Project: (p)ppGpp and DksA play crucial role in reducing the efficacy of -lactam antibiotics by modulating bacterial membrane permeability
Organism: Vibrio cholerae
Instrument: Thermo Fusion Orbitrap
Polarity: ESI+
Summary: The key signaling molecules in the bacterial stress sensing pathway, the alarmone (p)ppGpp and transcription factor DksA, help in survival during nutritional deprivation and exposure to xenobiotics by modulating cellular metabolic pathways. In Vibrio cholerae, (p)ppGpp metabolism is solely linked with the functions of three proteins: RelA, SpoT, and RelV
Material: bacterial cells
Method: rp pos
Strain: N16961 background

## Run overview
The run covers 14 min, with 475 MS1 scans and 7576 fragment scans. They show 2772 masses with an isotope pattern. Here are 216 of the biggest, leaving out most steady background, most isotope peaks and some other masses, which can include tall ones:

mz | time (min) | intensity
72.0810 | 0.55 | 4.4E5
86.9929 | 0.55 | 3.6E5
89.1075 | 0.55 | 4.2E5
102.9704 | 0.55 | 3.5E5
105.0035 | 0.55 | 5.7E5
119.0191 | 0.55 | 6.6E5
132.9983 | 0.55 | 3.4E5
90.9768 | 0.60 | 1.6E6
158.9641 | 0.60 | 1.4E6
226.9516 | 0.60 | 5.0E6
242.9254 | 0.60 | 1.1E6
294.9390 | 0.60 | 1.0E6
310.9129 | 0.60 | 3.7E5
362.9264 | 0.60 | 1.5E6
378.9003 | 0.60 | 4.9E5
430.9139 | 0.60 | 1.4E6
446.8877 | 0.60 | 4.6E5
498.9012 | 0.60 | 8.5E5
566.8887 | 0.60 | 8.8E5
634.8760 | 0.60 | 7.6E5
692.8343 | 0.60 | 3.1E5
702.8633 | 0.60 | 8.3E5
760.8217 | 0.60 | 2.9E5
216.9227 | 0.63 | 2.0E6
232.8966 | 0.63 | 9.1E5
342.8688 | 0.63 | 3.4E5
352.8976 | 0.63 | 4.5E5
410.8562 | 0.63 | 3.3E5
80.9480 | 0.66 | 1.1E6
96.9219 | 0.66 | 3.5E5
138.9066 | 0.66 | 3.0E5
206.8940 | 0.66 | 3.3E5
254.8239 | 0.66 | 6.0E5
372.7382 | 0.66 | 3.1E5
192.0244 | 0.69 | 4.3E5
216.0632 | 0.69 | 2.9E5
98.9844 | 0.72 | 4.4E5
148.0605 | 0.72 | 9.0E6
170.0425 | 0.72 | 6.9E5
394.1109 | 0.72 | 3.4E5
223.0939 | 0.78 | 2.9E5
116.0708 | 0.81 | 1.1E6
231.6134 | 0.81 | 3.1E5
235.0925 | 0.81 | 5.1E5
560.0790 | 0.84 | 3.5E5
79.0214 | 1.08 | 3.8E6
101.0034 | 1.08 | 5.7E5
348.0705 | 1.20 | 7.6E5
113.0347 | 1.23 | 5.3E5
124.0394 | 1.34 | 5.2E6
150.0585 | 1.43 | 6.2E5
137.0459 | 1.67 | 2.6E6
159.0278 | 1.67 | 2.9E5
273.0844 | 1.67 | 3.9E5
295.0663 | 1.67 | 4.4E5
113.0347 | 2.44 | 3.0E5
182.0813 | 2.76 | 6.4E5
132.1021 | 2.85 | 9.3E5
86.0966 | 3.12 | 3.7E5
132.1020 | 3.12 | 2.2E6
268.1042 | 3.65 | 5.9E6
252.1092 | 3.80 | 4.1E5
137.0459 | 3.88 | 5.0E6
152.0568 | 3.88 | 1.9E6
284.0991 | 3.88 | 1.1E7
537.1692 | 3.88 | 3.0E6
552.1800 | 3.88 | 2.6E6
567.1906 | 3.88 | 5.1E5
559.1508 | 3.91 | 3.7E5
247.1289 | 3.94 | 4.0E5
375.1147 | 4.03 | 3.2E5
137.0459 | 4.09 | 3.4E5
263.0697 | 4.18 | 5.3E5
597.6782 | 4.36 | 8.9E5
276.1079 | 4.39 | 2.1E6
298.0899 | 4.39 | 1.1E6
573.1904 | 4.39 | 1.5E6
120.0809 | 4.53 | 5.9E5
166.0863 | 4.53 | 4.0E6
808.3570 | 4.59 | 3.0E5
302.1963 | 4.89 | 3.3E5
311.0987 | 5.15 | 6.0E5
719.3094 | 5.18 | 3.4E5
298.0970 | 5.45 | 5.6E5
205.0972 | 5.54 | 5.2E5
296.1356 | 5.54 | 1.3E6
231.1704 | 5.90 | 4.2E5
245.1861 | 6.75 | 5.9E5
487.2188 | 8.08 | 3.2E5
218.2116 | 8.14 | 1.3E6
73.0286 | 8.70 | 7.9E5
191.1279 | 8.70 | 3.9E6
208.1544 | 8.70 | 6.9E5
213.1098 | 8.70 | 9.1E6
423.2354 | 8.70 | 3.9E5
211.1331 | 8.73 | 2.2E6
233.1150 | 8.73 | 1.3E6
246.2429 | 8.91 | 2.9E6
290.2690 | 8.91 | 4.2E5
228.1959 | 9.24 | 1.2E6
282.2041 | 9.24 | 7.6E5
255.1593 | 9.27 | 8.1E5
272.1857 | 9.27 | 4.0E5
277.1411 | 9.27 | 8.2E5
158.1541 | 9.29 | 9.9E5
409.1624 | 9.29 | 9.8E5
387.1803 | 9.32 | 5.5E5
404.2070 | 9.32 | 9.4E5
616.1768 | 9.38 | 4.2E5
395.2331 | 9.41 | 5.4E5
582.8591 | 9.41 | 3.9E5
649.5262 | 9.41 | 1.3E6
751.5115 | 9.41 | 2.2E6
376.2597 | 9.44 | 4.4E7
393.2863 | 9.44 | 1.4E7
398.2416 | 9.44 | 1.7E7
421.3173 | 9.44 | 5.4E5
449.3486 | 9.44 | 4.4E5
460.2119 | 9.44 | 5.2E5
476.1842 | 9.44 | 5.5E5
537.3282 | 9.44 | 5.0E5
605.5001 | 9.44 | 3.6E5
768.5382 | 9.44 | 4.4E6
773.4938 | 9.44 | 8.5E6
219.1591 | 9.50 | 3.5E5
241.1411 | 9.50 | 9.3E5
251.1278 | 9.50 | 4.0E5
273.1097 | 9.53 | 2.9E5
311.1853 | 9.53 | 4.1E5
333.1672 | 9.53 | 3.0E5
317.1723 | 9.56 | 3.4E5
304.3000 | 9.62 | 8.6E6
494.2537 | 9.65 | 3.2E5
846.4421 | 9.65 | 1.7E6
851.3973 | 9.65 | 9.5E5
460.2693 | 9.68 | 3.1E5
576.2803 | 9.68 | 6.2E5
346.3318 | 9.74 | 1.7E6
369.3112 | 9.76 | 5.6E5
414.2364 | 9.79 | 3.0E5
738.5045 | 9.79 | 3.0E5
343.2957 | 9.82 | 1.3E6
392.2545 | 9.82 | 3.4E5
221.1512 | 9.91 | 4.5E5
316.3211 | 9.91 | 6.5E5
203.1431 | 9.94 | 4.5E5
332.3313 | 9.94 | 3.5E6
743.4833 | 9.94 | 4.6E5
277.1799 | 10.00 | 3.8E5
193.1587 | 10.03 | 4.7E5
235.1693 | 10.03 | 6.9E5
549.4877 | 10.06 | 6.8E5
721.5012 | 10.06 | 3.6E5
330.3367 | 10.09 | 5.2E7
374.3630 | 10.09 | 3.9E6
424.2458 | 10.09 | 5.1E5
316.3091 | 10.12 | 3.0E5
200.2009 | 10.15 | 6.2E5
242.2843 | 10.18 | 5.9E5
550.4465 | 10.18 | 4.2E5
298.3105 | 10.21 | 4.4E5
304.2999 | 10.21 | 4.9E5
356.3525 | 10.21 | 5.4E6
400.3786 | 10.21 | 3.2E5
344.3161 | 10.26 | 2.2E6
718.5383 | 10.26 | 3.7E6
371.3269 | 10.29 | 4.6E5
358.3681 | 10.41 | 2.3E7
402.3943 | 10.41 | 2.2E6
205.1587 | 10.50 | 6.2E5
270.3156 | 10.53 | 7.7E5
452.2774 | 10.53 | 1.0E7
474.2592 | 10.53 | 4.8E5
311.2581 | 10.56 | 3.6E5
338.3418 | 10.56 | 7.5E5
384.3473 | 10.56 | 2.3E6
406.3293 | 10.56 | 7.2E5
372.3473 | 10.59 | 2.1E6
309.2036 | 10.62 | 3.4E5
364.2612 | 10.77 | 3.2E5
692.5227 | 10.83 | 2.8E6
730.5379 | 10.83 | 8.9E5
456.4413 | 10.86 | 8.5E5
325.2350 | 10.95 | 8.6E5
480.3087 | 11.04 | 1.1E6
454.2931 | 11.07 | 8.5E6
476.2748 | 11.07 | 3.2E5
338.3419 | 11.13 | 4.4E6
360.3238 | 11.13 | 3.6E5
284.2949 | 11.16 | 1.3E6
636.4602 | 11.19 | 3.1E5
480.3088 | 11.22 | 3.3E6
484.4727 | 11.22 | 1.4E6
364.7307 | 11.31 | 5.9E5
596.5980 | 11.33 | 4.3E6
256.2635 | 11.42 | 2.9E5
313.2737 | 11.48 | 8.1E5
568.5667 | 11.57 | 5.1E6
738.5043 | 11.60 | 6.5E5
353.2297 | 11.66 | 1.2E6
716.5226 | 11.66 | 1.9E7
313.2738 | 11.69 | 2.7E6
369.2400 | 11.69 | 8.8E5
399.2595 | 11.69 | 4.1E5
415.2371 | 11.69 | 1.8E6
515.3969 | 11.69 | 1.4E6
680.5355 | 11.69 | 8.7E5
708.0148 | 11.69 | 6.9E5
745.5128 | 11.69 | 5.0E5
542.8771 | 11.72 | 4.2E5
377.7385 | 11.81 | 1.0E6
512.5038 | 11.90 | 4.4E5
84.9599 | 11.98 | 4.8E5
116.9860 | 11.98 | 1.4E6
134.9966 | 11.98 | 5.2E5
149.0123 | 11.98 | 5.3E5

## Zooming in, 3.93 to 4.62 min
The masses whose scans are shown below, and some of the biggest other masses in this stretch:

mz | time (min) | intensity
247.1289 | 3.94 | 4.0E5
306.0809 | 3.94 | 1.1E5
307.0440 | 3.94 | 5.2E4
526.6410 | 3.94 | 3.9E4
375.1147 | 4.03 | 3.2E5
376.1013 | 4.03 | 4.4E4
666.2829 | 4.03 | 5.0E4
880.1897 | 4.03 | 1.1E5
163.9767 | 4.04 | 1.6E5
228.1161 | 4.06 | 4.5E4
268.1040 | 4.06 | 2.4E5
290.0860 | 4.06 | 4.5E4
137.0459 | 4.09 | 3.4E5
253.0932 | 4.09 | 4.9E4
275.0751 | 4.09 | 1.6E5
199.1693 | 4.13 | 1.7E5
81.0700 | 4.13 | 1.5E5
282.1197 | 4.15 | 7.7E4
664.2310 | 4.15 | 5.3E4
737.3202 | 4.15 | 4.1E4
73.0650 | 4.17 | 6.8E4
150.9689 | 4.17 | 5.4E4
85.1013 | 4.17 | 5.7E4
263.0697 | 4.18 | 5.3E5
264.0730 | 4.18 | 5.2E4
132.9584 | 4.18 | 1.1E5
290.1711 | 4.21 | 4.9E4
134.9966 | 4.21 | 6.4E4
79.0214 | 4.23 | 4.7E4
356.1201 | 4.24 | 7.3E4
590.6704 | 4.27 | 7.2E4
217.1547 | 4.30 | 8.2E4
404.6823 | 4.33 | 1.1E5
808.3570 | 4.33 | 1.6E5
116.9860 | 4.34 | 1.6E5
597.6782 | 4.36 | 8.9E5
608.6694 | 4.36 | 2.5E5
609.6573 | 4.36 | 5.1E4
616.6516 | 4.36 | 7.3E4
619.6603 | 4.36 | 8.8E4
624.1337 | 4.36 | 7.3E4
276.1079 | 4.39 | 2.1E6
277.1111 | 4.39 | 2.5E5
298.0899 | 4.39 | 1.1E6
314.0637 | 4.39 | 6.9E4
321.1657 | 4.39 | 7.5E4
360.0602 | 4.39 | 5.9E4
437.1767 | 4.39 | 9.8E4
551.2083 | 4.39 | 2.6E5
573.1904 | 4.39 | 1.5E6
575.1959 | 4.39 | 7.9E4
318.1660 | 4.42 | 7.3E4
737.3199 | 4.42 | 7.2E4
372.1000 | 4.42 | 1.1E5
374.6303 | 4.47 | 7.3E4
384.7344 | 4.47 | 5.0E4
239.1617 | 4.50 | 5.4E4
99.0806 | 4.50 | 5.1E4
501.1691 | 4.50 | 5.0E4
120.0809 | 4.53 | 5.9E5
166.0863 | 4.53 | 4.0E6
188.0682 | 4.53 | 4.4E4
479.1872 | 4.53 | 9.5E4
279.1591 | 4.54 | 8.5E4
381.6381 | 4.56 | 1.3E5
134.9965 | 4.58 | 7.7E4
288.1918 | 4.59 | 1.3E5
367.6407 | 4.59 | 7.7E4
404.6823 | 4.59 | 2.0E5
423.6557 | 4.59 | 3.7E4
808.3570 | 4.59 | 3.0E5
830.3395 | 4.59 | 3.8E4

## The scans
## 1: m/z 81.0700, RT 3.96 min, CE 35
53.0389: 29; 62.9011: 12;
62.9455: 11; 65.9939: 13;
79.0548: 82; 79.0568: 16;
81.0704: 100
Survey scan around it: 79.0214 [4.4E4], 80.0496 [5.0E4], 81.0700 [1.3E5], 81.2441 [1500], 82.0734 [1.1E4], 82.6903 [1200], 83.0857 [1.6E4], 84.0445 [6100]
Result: Ion formula probably C6H9+.

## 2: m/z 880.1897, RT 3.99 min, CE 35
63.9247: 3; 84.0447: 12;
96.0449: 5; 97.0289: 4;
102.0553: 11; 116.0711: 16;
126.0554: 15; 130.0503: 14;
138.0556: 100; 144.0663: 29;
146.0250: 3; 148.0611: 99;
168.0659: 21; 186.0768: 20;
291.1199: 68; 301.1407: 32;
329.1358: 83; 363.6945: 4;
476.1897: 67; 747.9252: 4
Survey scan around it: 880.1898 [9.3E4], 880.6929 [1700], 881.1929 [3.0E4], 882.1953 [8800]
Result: Tentatively UDP-N-acetylmuramoyl-alanyl-glutamate, CC(=O)NC1C(OP(=O)(O)OP(=O)(O)OCC2OC(n3ccc(=O)[nH]c3=O)C(O)C2O)OC(CO)C(O)C1OC(C)C(=O)NC(C)C(=O)NC(CCC(=O)O)C(=O)O or a related isomer (C28H43N5O23P2, [M+H]+). Estimated probability 0.53. Class: Saccharolipids.
Annotated peaks:
m/z 301.1407 C13H21N2O6+
m/z 291.1199 C11H19N2O7+
m/z 148.0611 C5H10NO4+
m/z 144.0663 C6H10NO3+
m/z 138.0556 C7H8NO2+
m/z 130.0503 C5H8NO3+
m/z 126.0554 C6H8NO2+
m/z 116.0711 C5H10NO2+
m/z 102.0553 C4H8NO2+
m/z 96.0449 C5H6NO+
m/z 84.0447 C4H6NO+

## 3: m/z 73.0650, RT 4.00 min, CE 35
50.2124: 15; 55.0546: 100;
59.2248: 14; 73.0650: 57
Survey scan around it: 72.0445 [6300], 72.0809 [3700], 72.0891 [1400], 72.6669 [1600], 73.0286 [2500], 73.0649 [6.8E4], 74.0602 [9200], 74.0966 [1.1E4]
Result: Ion formula C4H9O+; adduct and structure open. This scan alone may not settle the call. Estimated probability 0.98.
Annotated peaks:
m/z 73.0650 C4H9O+ precursor
m/z 55.0546 C4H7+ loss of H2O
Structure candidates for C4H8O [M+H]+, most likely first:
2-methylpropanal, CC(C)C=O, p=0.13
Butanone, CCC(C)=O, p=0.07
Butanal, CCCC=O, p=0.03
something else, p=0.77

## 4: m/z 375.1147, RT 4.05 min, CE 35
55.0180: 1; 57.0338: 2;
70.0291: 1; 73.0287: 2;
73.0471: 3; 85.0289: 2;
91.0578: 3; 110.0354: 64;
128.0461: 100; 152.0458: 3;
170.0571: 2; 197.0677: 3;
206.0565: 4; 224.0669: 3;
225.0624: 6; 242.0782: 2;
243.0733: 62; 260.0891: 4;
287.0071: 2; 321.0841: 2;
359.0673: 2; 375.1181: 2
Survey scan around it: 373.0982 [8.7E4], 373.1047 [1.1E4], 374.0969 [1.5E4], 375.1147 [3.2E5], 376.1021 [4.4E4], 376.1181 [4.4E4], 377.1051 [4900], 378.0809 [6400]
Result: [M+H]+ of C13H18N4O9, probably Nc1c(C(=O)NC(CC(=O)O)C(=O)O)ncn1C1OC(CO)C(O)C1O. Estimated probability 0.74. Class: Purine nucleosides.
Annotated peaks:
m/z 375.1181 C13H19N4O9+ precursor
m/z 243.0733 C8H11N4O5+ loss of C5H8O4
m/z 128.0461 C4H6N3O2+
m/z 110.0354 C4H4N3O+
Structure candidates for C13H18N4O9 [M+H]+, most likely first:
Nc1c(C(=O)NC(CC(=O)O)C(=O)O)ncn1C1OC(CO)C(O)C1O, p=0.74
something else, p=0.26

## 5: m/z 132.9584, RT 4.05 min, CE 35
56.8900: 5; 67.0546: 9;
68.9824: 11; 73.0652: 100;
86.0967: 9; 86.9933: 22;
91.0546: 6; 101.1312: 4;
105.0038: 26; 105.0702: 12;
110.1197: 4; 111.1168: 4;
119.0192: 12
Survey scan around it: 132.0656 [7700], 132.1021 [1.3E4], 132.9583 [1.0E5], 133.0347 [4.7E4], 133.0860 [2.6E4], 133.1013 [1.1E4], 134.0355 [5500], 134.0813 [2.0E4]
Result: No confident match or formula.

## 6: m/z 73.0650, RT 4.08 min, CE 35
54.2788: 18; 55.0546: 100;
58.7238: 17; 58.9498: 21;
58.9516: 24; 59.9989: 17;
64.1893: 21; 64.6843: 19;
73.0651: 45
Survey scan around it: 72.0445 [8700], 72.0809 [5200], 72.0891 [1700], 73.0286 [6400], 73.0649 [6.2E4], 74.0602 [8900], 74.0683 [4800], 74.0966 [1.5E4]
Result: Ion formula C4H9O+; adduct and structure open.

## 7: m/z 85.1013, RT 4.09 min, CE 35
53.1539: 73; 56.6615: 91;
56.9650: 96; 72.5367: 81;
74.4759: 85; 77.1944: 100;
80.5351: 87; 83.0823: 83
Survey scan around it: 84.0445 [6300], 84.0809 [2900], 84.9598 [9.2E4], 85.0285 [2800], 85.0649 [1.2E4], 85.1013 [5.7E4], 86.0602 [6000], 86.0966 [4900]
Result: Ion formula probably C6H13+. This scan alone may not settle the call. Some main peaks are unassigned, so the spectrum may be mixed. The spectrum may be mixed.

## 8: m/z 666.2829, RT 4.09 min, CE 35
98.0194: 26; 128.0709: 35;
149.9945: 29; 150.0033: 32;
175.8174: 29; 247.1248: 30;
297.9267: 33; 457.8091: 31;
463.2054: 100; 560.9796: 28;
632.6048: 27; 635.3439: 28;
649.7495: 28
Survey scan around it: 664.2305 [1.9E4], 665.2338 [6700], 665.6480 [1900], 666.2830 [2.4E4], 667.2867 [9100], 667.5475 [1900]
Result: Ion formula C26H44N5O15+; adduct and structure open. This scan alone may not settle the call. Some main peaks are unassigned, so the spectrum may be mixed.

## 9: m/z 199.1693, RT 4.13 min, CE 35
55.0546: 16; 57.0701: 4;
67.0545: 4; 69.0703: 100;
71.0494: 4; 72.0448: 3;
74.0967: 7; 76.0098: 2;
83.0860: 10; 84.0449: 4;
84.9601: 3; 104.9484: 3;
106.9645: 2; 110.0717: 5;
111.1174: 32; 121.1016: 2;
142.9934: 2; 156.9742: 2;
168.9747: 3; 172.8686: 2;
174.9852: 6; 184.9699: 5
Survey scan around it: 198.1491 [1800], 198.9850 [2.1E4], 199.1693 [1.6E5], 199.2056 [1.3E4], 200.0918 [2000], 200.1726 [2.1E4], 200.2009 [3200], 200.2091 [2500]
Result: Likely formula C12H22O2 ([M+H]+, ion C12H23O2+). Estimated probability 0.86.
Annotated peaks:
m/z 111.1174 C8H15+ loss of C4H8O2
m/z 83.0860 C6H11+ loss of C6H12O2
m/z 71.0494 C4H7O+ loss of C8H16O
m/z 69.0703 C5H9+ loss of C7H14O2
m/z 67.0545 C5H7+ loss of C7H16O2
m/z 55.0546 C4H7+ loss of C8H16O2

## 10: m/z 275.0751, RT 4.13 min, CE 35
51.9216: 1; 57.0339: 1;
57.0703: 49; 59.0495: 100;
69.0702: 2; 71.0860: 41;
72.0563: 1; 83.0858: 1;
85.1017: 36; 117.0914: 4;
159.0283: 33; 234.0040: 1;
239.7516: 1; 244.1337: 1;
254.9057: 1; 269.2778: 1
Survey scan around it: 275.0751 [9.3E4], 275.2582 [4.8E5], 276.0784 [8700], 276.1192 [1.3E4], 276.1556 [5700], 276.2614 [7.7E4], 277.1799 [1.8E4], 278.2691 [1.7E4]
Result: Tentatively Deoxyinosine, O=c1[nH]cnc2c1ncn2C1CC(O)C(CO)O1 or a related isomer (C10H12N4O4, [M+Na]+). Estimated probability 0.54. The spectrum may be mixed.
Annotated peaks:
m/z 159.0283 C5H4N4NaO+ loss of C5H8O3
m/z 59.0495 C3H7O+
m/z 57.0703 C4H9+
Structure candidates for C10H12N4O4 [M+Na]+, most likely first:
Deoxyinosine, O=c1[nH]cnc2c1ncn2C1CC(O)C(CO)O1, p=0.38
something else, p=0.62

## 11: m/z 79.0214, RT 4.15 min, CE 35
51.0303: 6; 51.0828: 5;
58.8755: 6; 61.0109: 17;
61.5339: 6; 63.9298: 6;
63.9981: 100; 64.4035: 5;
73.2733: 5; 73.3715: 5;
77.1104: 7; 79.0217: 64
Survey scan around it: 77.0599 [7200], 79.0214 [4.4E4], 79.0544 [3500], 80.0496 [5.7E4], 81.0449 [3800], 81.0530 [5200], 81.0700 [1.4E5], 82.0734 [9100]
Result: [M+H]+ of C2H6OS; probably Dimethyl sulfoxide, C[S+](C)[O-] or a near isomer. Estimated probability 0.88. Class: Sulfoxides.
Annotated peaks:
m/z 79.0217 C2H7OS+ precursor
m/z 61.0109 C2H5S+ loss of H2O
Structure candidates for C2H6OS [M+H]+, most likely first:
Dimethyl sulfoxide, C[S+](C)[O-], p=0.44
2-Mercaptoethanol, OCCS, p=0.04
something else, p=0.52

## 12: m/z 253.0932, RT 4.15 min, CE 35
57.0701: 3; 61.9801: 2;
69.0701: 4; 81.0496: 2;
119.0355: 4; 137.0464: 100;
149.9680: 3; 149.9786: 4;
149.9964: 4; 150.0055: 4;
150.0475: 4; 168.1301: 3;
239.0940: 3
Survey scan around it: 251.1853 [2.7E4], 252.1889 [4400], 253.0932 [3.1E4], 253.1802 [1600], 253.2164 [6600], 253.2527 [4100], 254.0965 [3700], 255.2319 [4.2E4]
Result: Elutes with scan 10, and the two masses fit one molecule, C10H12N4O4, as [M+Na]+ there and [M+H]+ here. Tentatively Deoxyinosine, O=c1[nH]cnc2c1ncn2C1CC(O)C(CO)O1 or a related isomer (C10H12N4O4, [M+H]+). This scan alone may not settle the call. Estimated probability 0.68.
Annotated peaks:
m/z 137.0464 C5H5N4O+ loss of C5H8O3
Structure candidates for C10H12N4O4 [M+H]+, most likely first:
Deoxyinosine, O=c1[nH]cnc2c1ncn2C1CC(O)C(CO)O1, p=0.46
something else, p=0.54

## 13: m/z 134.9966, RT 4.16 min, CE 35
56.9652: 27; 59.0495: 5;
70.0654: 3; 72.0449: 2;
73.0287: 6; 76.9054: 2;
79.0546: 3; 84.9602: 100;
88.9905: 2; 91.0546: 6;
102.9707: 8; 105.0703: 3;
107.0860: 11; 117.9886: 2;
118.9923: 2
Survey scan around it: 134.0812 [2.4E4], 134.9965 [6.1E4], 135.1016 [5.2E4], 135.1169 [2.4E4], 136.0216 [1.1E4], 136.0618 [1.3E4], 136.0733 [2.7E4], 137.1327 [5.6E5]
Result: Likely inorganic or metal-containing ion. Estimated probability 0.80. The spectrum may be mixed.

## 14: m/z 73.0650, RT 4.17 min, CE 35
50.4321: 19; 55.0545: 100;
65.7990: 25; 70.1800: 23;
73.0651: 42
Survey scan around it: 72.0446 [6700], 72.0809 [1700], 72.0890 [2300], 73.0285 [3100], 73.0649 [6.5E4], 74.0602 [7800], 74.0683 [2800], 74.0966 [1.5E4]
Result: Ion formula C4H9O+; adduct and structure open. This scan alone may not settle the call. Estimated probability 0.97.
Annotated peaks:
m/z 73.0651 C4H9O+ precursor
m/z 55.0545 C4H7+ loss of H2O
Structure candidates for C4H8O [M+H]+, most likely first:
2-methylpropanal, CC(C)C=O, p=0.13
Butanone, CCC(C)=O, p=0.06
something else, p=0.81

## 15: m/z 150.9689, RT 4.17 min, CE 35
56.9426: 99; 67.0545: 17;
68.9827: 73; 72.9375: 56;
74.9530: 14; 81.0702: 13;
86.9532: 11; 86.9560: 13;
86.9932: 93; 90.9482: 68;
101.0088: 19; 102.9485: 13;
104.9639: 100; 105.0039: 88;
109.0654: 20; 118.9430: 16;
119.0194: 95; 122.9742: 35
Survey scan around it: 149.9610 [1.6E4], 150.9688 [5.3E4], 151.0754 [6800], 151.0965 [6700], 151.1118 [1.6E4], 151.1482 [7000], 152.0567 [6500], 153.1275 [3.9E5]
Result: Likely iron adduct ion: FeC2H7O4+. Estimated probability 0.97.

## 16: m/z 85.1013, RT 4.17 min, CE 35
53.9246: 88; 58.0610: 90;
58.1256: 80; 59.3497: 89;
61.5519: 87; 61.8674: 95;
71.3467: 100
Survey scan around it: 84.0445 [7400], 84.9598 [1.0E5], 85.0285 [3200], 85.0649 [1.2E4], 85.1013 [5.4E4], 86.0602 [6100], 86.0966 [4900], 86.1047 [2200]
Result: Ion formula probably C6H13+. This scan alone may not settle the call. Some main peaks are unassigned, so the spectrum may be mixed. The spectrum may be mixed.

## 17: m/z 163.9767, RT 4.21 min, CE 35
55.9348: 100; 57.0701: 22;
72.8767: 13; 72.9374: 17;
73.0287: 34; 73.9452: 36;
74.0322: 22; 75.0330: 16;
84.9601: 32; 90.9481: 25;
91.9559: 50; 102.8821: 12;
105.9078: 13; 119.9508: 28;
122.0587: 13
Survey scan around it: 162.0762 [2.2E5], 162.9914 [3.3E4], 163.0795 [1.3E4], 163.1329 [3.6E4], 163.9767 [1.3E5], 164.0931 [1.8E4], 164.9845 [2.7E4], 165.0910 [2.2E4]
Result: Likely inorganic or metal-containing ion. Estimated probability 0.80.

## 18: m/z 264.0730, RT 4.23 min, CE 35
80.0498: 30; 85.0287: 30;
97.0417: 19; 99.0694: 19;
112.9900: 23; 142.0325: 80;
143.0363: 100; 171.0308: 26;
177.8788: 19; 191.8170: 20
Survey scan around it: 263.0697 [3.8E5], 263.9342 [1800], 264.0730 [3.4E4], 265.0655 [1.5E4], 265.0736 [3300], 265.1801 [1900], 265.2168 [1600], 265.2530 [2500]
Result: Ion formula C9H15N2O5S+; adduct and structure open. Estimated probability 0.97. Class: Carboxylic acids and derivatives. What was isolated is the M+1 isotope of that ion.

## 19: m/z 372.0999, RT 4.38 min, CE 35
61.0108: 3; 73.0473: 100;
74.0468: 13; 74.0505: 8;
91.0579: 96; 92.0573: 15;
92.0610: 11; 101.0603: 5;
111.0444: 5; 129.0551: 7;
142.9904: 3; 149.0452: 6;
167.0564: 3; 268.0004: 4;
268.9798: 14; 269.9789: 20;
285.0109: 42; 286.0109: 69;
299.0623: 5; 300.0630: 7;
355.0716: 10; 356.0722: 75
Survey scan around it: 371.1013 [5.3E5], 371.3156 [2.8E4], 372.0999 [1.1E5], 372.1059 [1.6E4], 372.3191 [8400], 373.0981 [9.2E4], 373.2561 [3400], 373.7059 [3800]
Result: By mass alone: 149.0452 C5H9O5+, 129.0551 C6H9O3+.

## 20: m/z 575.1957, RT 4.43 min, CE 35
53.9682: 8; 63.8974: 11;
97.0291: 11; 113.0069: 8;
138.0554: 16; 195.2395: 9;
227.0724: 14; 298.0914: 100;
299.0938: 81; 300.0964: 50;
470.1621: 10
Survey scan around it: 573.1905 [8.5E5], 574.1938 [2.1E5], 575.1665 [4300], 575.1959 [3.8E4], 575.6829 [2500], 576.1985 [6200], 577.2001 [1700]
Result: By mass alone: 138.0554 C7H8NO2+, 97.0291 C5H5O2+.

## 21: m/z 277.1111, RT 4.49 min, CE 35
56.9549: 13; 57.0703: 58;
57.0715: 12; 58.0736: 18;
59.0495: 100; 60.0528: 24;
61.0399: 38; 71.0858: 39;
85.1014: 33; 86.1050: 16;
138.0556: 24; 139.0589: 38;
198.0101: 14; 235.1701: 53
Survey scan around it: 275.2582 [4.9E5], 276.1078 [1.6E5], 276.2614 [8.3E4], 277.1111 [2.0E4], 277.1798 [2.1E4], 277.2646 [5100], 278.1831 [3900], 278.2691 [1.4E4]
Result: [M+H-H2O]+ of C11H19NO8, probably N-Acetylmuramic Acid, CC(=O)NC1C(O)OC(CO)C(O)C1OC(C)C(=O)O. Estimated probability 0.75. Class: Organooxygen compounds. What was isolated is the M+1 isotope of that ion. The spectrum may be mixed.

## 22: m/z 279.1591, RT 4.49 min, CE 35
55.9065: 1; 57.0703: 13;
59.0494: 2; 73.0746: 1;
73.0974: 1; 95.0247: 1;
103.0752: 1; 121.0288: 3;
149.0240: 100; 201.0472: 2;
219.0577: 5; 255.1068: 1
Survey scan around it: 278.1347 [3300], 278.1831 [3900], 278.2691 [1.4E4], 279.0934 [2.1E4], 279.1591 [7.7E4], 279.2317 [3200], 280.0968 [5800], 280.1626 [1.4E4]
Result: [M+H]+ of C16H22O4; probably Dibutyl phthalate, CCCCOC(=O)c1ccccc1C(=O)OCCCC or a near isomer. Estimated probability 0.82. Class: Benzene and substituted derivatives.
Annotated peaks:
m/z 149.0240 C8H5O3+ loss of C8H18O
m/z 57.0703 C4H9+

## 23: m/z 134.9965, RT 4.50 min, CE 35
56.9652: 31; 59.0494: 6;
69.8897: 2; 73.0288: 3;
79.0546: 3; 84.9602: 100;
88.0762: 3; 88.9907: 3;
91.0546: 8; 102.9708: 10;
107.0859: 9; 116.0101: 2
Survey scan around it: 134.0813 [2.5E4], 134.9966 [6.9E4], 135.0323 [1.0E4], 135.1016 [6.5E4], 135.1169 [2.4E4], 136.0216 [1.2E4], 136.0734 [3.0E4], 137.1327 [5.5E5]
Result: Likely calcium adduct ion: CaC2H7O4+. Estimated probability 0.78. The spectrum may be mixed.

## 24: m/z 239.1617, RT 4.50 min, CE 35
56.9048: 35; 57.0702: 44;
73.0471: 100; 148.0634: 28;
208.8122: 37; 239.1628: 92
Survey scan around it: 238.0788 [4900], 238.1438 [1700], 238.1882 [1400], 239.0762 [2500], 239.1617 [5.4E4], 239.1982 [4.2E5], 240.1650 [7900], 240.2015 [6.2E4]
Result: Likely siloxane background ion. This scan alone may not settle the call. Estimated probability 0.93. The spectrum may be mixed.

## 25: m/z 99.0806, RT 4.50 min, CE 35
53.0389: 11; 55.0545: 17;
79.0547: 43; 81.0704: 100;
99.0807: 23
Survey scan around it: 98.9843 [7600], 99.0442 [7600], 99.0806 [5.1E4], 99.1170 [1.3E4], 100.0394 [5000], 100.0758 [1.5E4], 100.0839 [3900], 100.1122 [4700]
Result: Likely formula C6H10O ([M+H]+, ion C6H11O+). Estimated probability 0.78.
Annotated peaks:
m/z 99.0807 C6H11O+ precursor
m/z 81.0704 C6H9+ loss of H2O
m/z 55.0545 C4H7+ loss of C2H4O
m/z 53.0389 C4H5+ loss of C2H6O
Structure candidates for C6H10O [M+H]+, most likely first:
Cyclohexanone, O=C1CCCCC1, p=0.21
3-methylcyclopentanone, CC1CCC(=O)C1, p=0.08
4-hexen-3-one, CC=CC(=O)CC, p=0.07
something else, p=0.64

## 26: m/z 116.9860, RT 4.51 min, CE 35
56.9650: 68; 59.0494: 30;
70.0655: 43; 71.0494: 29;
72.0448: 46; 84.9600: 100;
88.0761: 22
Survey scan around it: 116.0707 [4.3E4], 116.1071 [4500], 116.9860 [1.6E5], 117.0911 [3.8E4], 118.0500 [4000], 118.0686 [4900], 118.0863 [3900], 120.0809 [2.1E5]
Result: Likely inorganic or metal-containing ion. This scan alone may not settle the call. Estimated probability 0.78.

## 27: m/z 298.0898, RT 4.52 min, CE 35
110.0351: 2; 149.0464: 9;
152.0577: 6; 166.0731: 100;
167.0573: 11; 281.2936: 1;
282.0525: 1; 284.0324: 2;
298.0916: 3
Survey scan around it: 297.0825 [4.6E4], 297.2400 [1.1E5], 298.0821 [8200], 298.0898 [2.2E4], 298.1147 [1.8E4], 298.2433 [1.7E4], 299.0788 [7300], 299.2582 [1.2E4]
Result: Ion formula C11H17NNaO7+; adduct and structure open. This scan alone may not settle the call. Some main peaks are unassigned, so the spectrum may be mixed. The spectrum may be mixed.

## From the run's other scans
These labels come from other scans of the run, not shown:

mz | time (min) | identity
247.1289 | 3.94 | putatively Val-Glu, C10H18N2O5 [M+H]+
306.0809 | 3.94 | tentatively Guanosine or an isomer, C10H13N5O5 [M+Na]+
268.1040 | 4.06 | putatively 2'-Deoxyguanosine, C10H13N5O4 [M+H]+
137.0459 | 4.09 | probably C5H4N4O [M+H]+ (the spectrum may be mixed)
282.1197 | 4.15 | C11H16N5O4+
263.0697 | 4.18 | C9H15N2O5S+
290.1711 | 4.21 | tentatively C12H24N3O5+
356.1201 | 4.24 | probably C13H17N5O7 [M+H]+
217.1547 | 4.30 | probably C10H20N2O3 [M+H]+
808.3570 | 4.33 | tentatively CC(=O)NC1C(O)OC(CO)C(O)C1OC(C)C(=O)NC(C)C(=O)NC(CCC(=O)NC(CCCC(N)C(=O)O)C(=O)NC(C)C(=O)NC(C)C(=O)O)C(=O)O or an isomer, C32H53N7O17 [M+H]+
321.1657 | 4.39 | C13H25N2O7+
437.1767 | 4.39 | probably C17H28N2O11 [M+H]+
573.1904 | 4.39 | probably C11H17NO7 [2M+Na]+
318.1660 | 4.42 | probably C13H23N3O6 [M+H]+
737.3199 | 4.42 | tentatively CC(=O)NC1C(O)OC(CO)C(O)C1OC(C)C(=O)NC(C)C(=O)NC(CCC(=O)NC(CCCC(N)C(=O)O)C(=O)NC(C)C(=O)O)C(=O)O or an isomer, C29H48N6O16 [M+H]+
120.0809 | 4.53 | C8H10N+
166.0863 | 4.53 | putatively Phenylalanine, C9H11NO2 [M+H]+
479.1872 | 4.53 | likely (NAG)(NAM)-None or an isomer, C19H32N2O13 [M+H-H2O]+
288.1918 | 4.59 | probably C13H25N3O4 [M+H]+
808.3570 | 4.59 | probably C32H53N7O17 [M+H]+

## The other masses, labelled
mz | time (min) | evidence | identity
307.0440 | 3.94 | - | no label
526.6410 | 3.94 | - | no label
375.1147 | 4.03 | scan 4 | likely Nc1c(C(=O)NC(CC(=O)O)C(=O)O)ncn1C1OC(CO)C(O)C1O, C13H18N4O9 [M+H]+
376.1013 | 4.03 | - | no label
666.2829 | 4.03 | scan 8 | probably C26H44N5O15+ (the spectrum may be mixed)
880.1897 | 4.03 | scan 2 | tentatively UDP-N-acetylmuramoyl-alanyl-glutamate or an isomer, C28H43N5O23P2 [M+H]+
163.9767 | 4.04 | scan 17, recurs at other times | probably an inorganic or metal-containing ion (perhaps background, or a peak's tail)
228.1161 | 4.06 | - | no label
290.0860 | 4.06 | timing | probably [M+Na]+ of the molecule that gives 268.1040 (putatively 2'-Deoxyguanosine)
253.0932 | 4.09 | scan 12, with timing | probably [M+H]+ of the molecule that gives 275.0751 (tentatively Deoxyinosine or an isomer)
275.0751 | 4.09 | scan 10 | tentatively Deoxyinosine or an isomer, C10H12N4O4 [M+Na]+ (the spectrum may be mixed)
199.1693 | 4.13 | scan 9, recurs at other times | probably C12H22O2 [M+H]+ (perhaps background, or a peak's tail)
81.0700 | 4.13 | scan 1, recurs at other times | tentatively C6H9+ (perhaps background, or a peak's tail)
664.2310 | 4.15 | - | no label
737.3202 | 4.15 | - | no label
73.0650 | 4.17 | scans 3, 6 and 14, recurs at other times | probably C4H9O+ (perhaps background, or a peak's tail)
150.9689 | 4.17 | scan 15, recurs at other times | probably an iron adduct ion (perhaps background, or a peak's tail)
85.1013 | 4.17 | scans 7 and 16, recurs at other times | tentatively C6H13+ (the spectrum may be mixed) (perhaps background, or a peak's tail)
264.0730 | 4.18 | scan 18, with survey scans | probably an isotope peak of 263.0697
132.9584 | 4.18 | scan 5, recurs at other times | no label (perhaps background, or a peak's tail)
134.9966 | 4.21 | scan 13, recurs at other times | probably an inorganic or metal-containing ion (perhaps background, or a peak's tail)
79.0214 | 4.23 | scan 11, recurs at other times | likely Dimethyl sulfoxide or an isomer, C2H6OS [M+H]+, usually a lab contaminant (perhaps background, or a peak's tail)
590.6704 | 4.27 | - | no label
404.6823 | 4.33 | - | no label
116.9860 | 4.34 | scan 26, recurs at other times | probably an inorganic or metal-containing ion (perhaps background, or a peak's tail)
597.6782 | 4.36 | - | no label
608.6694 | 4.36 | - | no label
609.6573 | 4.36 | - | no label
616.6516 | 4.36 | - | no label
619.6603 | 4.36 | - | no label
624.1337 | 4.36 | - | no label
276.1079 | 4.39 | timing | probably [M+H]+ of the molecule that gives 573.1904 (C11H17NO7)
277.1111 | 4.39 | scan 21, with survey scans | probably an isotope peak of 276.1079
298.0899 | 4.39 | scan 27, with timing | probably [M+Na]+ of the molecule that gives 573.1904 (C11H17NO7)
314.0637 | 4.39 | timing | probably [M+K]+ of the molecule that gives 573.1904 (C11H17NO7)
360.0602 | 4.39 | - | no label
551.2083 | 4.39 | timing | probably [2M+H]+ of the molecule that gives 573.1904 (C11H17NO7)
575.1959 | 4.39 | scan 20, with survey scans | probably an isotope peak of 573.1904
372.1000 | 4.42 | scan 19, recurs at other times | no label (perhaps background, or a peak's tail)
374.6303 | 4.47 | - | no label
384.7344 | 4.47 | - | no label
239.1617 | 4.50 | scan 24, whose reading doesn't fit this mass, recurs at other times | no label (perhaps background, or a peak's tail)
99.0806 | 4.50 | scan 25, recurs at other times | probably C6H10O [M+H]+ (perhaps background, or a peak's tail)
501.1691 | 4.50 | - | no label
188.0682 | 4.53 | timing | probably [M+Na]+ of the molecule that gives 166.0863 (putatively Phenylalanine)
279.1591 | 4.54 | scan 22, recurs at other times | likely Dibutyl phthalate or an isomer, C16H22O4 [M+H]+, usually a lab contaminant (perhaps background, or a peak's tail)
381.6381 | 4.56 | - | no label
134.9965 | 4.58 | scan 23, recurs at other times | probably a calcium adduct ion (perhaps background, or a peak's tail)
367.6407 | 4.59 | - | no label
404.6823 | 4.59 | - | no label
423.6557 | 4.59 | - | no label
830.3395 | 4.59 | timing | probably [M+Na]+ of the molecule that gives 808.3570 (C32H53N7O17)

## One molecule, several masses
- At 4.06 min, 2 masses probably come from one molecule, putatively 2'-Deoxyguanosine (C10H13N5O4): 268.1040 [M+H]+ and 290.0860 [M+Na]+.
- At 4.09 min, 2 masses probably come from one molecule, tentatively Deoxyinosine or an isomer (C10H12N4O4): 275.0751 [M+Na]+ and 253.0932 [M+H]+.
- At 4.39 min, 5 masses probably come from one molecule, C11H17NO7: 573.1904 [2M+Na]+, 276.1079 [M+H]+, 298.0899 [M+Na]+, 314.0637 [M+K]+ and 551.2083 [2M+H]+.
- At 4.53 min, 2 masses probably come from one molecule, putatively Phenylalanine (C9H11NO2): 166.0863 [M+H]+ and 188.0682 [M+Na]+.
- At 4.59 min, 2 masses probably come from one molecule, C32H53N7O17: 808.3570 [M+H]+ and 830.3395 [M+Na]+.